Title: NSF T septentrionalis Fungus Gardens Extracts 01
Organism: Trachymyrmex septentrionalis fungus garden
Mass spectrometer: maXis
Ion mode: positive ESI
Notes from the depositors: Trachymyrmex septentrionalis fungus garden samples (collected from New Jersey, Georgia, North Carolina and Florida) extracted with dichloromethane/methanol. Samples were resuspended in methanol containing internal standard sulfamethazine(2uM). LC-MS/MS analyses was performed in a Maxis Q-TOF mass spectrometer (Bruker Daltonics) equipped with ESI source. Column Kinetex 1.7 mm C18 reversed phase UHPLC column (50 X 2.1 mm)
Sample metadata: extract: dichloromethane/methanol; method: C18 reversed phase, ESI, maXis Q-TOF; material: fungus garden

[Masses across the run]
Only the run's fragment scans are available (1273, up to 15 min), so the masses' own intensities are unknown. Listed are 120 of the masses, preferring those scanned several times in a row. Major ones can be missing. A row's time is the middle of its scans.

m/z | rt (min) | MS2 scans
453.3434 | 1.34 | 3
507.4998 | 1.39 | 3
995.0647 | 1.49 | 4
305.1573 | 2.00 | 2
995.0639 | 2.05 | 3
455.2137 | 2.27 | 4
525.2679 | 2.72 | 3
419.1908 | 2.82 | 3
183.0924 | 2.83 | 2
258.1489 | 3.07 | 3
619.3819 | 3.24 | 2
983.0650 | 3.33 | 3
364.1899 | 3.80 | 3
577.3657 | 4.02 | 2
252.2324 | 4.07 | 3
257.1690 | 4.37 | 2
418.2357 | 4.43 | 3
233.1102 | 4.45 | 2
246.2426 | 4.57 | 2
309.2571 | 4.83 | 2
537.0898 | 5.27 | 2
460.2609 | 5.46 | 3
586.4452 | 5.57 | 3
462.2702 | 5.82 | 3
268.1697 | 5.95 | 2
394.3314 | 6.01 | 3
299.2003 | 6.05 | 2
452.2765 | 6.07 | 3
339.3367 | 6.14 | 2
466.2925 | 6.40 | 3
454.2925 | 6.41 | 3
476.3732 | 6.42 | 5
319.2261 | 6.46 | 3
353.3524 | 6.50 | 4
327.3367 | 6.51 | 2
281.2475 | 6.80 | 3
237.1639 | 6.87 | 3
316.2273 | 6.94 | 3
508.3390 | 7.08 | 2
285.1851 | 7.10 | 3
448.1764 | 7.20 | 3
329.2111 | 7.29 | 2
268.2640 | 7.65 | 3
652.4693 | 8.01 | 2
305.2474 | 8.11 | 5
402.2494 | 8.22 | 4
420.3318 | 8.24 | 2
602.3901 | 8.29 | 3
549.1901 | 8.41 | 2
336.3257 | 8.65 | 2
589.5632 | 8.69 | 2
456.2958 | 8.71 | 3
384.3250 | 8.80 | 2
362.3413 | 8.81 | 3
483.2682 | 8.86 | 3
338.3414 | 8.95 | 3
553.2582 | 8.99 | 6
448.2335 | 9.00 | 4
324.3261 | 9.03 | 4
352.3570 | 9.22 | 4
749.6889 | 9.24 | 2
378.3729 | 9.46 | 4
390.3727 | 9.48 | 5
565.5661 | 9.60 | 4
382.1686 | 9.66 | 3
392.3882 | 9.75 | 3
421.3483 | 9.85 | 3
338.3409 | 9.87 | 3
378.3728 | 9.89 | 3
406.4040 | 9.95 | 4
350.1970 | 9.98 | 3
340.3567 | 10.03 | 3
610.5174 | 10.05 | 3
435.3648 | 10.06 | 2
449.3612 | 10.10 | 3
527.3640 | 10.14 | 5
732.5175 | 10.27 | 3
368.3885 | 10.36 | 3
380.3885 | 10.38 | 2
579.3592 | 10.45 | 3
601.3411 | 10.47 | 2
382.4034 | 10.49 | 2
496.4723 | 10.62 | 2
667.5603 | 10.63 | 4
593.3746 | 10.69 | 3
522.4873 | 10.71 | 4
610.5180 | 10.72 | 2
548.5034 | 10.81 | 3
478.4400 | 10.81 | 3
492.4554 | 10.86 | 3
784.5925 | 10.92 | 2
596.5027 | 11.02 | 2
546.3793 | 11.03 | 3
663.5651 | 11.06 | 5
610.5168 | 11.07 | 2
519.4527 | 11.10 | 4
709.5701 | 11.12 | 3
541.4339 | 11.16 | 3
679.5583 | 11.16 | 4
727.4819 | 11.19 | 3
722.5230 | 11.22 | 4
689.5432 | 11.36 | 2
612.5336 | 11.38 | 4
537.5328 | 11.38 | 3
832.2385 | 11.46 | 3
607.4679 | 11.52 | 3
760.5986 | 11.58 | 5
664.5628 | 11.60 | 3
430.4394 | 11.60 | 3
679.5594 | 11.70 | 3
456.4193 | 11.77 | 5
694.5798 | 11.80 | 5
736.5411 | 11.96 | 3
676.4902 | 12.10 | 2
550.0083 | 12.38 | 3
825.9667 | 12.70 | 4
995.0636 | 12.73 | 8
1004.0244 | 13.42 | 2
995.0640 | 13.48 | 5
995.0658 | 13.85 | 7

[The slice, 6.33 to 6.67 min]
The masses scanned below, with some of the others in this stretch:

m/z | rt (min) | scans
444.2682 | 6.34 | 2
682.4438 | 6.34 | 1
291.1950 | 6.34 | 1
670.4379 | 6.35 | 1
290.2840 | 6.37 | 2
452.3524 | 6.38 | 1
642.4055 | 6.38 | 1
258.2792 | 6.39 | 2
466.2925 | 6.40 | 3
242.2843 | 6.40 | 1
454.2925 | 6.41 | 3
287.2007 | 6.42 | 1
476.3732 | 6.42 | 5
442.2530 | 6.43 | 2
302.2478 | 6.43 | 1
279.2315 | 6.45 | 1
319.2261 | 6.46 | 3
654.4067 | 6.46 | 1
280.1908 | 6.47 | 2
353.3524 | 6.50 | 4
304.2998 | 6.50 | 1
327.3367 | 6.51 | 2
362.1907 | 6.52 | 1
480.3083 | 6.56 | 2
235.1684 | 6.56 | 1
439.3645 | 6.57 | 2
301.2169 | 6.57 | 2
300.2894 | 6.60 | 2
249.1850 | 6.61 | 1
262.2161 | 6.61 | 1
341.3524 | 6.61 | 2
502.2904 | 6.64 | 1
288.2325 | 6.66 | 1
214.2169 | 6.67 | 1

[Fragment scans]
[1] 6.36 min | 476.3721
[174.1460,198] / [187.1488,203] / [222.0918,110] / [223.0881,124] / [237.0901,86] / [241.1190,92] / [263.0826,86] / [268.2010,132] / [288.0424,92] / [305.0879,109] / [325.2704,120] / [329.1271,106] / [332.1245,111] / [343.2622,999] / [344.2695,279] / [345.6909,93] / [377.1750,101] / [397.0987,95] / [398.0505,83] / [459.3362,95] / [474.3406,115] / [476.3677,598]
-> Tentative formulas, best first: C29H50NO4+, score 0.34. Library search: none.

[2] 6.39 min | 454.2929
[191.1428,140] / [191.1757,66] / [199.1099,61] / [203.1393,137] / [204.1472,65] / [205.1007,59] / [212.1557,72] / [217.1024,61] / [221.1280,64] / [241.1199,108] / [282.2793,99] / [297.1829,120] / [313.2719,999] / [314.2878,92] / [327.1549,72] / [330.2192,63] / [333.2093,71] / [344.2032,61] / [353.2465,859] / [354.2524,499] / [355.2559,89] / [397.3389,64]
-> LPE 16:0, C21H44NO7P, [M+H]+; lysophosphatidylethanolamine by its class-specific fragments.
Peak assignments:
353.2465 = C17H38O5P+
327.1549 = C13H28O7P+
313.2719 = C19H37O3+
297.1829 = C13H30O5P+
282.2793 = C18H36NO+
241.1199 = C9H22O5P+
205.1007 = C16H13+
199.1099 = C7H20O4P+
191.1428 = C13H19O+

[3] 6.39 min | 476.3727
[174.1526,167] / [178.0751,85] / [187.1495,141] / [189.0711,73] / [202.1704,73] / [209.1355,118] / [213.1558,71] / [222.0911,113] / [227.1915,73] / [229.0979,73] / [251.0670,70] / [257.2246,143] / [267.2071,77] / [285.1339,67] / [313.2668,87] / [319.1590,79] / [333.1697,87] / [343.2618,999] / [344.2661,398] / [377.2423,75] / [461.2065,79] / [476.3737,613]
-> Ion formula probably C29H50NO4+.

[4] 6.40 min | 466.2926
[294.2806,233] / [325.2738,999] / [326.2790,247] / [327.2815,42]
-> Level 3: LPE 17:1 | C22H44NO7P | [M+H]+. Double-bond position and branching are not determined.
Peak assignments:
325.2738 = C20H37O3+

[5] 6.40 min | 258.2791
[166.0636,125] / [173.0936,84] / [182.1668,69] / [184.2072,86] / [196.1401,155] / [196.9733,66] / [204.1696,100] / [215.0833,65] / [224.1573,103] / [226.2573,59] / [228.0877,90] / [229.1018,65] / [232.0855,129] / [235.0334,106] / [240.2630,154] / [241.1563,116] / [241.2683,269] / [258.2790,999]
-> Ion formula probably C16H36NO+. A better scan would help confirm this. Some main peaks are unassigned, so the spectrum may be mixed.

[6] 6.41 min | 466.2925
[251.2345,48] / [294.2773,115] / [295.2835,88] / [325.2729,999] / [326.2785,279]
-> Lipid: LPE 17:1 (C22H44NO7P, [M+H]+).
Peak assignments:
325.2729 = C20H37O3+

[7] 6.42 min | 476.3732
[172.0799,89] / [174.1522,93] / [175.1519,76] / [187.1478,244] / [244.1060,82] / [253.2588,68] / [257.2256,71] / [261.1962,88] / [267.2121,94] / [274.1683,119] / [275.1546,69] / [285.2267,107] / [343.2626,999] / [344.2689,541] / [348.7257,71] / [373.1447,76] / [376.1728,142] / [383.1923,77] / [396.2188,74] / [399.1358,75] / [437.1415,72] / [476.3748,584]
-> Ion formula probably C29H50NO4+. Confidence 0.84.
Peak assignments:
476.3748 = C29H50NO4+ precursor
343.2626 = C23H35O2+
257.2256 = C19H29+
187.1478 = C14H19+

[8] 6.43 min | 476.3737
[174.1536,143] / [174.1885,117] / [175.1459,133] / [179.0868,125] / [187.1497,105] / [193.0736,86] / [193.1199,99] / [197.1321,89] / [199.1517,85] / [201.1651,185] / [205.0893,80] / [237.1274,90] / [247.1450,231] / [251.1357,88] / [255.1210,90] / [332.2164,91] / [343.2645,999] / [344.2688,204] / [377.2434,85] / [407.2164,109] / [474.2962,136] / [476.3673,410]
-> Ion formula probably C29H50NO4+.

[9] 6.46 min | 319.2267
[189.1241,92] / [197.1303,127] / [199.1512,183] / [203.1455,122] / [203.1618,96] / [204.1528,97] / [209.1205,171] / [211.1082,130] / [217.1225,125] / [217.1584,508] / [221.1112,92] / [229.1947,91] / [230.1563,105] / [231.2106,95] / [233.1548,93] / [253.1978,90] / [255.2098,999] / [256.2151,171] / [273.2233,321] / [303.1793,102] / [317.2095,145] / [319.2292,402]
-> C20H31O3+; most likely C20H30O3 as [M+H]+. No structure assigned. Confidence 0.79.
Peak assignments:
319.2292 = C20H31O3+ precursor
255.2098 = C19H27+ (loss of CH2O2 + H2O)
231.2106 = C17H27+ (loss of C3H4O3)
229.1947 = C17H25+ (loss of C3H6O3)
217.1584 = C15H21O+
217.1225 = C14H17O2+

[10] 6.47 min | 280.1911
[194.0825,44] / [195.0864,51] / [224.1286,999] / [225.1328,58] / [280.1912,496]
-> C16H26NO3+; most likely C16H25NO3 as [M+H]+. No structure assigned. A better scan would help confirm this. Confidence 0.72.
Peak assignments:
280.1912 = C16H26NO3+ precursor
224.1286 = C12H18NO3+ (loss of C4H8)

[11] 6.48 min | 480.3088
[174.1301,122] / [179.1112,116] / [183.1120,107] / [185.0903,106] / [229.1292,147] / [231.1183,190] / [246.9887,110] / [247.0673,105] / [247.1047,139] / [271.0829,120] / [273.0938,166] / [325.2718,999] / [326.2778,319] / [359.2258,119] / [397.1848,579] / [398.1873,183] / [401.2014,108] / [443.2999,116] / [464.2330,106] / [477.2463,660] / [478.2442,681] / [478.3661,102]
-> Ion formula probably C23H47NO7P+. Some main peaks are unassigned, so the spectrum may be mixed.

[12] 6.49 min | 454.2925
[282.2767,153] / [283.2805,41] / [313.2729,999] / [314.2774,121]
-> LPE 16:0, C21H44NO7P, [M+H]+; lysophosphatidylethanolamine by its class-specific fragments. Branching and the place of the chain on the backbone are not determined.
Peak assignments:
313.2729 = C19H37O3+

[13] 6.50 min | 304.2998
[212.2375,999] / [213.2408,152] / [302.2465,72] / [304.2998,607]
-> Composition C21H38N+; not identified further. Confidence 1.00.
Peak assignments:
304.2998 = C21H38N+ precursor
212.2375 = C14H30N+ (loss of C7H8)

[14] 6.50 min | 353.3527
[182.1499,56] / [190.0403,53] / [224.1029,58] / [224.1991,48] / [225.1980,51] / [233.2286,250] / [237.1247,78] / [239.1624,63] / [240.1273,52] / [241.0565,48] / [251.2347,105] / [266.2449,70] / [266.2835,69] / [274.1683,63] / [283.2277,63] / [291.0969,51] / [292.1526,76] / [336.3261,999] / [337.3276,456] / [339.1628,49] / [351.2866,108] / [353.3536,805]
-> Likely the lipid FA 18:1 amide of putrescine (C22H44N2O, [M+H]+). Confidence 0.74.
Peak assignments:
353.3536 = C22H45N2O+ precursor
336.3261 = C22H42NO+ (loss of NH3)
266.2835 = C18H36N+ (loss of C4H9NO)

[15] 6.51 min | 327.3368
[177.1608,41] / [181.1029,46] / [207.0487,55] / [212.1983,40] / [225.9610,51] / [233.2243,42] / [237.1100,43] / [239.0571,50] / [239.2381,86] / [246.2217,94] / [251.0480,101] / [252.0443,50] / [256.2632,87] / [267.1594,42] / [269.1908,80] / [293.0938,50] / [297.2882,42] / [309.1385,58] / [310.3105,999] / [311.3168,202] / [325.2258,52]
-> C20H43N2O+; most likely C20H42N2O as [M+H]+. No structure assigned. Confidence 0.95.
Ranked candidates for C20H42N2O [M+H]+:
N-(2-aminoethyl)octadecanamide, CCCCCCCCCCCCCCCCCC(=O)NCCN, p=8%
palmitoylputrescine, CCCCCCCCCCCCCCCC(=O)NCCCCN, p=8%
none of these, p=84%
Peak assignments:
310.3105 = C20H40NO+ (loss of NH3)
256.2632 = C16H34NO+ (loss of C4H9N)

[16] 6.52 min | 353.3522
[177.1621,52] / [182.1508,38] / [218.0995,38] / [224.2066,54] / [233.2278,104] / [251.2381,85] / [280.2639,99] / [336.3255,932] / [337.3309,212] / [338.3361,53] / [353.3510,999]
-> Likely the lipid FA 18:1 amide of putrescine (C22H44N2O, [M+H]+). Confidence 0.74.
Peak assignments:
353.3510 = C22H45N2O+ precursor
336.3255 = C22H42NO+ (loss of NH3)
280.2639 = C18H34NO+ (loss of C4H11N)

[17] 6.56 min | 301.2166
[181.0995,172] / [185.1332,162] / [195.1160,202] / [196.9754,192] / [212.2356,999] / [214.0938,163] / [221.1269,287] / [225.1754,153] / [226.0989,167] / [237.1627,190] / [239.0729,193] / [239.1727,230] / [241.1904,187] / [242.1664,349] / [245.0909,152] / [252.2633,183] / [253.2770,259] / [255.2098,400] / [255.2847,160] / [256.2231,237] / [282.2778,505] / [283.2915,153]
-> Ion formula probably C20H29O2+. Some main peaks are unassigned, so the spectrum may be mixed.

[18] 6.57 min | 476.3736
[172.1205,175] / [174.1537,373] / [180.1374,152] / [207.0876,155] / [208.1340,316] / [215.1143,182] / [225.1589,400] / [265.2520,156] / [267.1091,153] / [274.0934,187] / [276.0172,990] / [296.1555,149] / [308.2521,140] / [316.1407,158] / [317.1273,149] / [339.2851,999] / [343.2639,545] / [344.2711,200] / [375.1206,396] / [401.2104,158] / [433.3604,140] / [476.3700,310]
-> Ion formula probably C29H50NO4+. Some main peaks are unassigned, so the spectrum may be mixed.

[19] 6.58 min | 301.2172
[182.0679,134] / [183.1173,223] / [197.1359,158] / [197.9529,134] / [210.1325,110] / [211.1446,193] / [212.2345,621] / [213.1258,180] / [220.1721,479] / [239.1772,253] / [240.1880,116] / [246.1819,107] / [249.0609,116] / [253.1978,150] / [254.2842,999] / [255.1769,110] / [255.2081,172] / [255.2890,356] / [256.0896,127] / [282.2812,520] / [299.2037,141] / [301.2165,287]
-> Ion formula probably C20H29O2+. A better scan would help confirm this. Some main peaks are unassigned, so the spectrum may be mixed.

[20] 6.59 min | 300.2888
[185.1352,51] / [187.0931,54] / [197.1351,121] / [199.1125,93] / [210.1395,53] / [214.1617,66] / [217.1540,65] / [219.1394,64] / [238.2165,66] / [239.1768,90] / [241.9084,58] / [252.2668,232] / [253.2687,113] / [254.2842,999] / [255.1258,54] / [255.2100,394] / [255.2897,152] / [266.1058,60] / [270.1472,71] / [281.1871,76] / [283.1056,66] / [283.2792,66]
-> Composition C18H38NO2+; not identified further.

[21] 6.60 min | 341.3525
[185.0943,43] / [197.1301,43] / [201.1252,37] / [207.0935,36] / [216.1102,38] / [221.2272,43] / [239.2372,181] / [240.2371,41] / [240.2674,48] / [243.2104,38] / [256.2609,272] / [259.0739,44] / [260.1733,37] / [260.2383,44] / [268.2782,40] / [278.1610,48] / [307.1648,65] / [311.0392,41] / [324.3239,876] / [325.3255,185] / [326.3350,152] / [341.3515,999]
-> C21H45N2O+; most likely C21H44N2O as [M+H]+. No structure assigned.

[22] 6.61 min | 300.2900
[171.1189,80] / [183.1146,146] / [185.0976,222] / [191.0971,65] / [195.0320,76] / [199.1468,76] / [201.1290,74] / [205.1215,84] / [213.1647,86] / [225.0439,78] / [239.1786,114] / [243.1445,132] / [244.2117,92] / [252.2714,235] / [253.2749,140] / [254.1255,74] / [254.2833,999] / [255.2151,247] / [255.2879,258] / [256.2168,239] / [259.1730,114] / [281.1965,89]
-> Composition C18H38NO2+; not identified further. Some main peaks are unassigned, so the spectrum may be mixed.

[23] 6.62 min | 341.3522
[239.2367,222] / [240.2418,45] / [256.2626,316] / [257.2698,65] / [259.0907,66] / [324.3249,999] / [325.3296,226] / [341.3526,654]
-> C21H45N2O+; most likely C21H44N2O as [M+H]+. No structure assigned. Confidence 0.97.
Peak assignments:
341.3526 = C21H45N2O+ precursor
324.3249 = C21H42NO+ (loss of NH3)
256.2626 = C16H34NO+ (loss of C5H11N)
239.2367 = C16H31O+

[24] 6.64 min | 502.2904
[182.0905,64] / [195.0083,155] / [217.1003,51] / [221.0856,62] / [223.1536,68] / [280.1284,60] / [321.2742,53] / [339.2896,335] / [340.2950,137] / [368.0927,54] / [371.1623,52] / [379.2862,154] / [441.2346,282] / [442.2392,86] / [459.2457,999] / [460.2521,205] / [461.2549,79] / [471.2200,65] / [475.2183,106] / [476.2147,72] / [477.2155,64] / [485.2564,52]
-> C23H46NNaO7P+; most likely C23H46NO7P as [M+Na]+. No structure assigned. Confidence 0.93. Class: Glycerophospholipids.
Peak assignments:
459.2457 = C21H41NaO7P+ (loss of C2H5N)
339.2896 = C21H39O3+
280.1284 = C9H24NNaO5P+
217.1003 = C17H13+

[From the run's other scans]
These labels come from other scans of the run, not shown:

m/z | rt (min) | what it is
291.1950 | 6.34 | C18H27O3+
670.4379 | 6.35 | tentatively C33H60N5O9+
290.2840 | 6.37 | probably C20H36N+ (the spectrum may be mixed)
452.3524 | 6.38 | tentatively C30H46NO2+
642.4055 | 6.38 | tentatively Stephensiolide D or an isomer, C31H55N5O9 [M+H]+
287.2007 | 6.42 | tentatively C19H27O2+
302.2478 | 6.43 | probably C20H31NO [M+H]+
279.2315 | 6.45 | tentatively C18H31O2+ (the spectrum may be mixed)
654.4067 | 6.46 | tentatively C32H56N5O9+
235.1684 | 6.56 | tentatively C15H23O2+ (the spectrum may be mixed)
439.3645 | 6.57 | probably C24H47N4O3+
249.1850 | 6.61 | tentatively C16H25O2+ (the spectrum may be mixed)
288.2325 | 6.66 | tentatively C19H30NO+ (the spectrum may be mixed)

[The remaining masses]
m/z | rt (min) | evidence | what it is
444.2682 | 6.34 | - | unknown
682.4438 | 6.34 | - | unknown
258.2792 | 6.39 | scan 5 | tentatively C16H36NO+ (the spectrum may be mixed)
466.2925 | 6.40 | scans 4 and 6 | LPE 17:1, C22H44NO7P [M+H]+
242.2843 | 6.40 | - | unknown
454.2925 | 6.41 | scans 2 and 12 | LPE 16:0, C21H44NO7P [M+H]+
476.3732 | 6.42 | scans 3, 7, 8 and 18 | tentatively C29H50NO4+
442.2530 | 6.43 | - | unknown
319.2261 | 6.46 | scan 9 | probably C20H30O3 [M+H]+
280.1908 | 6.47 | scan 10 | probably C16H25NO3 [M+H]+
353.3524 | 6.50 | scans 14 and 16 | likely FA 18:1 amide of putrescine, C22H44N2O [M+H]+
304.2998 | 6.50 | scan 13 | C21H38N+
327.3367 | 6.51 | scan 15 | probably C20H42N2O [M+H]+
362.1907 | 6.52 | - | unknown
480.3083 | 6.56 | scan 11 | tentatively C23H47NO7P+ (the spectrum may be mixed)
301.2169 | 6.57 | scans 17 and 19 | tentatively C20H29O2+ (the spectrum may be mixed)
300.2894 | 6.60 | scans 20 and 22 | probably C18H38NO2+
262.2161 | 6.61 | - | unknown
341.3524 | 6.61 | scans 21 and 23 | probably C21H44N2O [M+H]+
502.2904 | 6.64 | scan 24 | probably C23H46NO7P [M+Na]+
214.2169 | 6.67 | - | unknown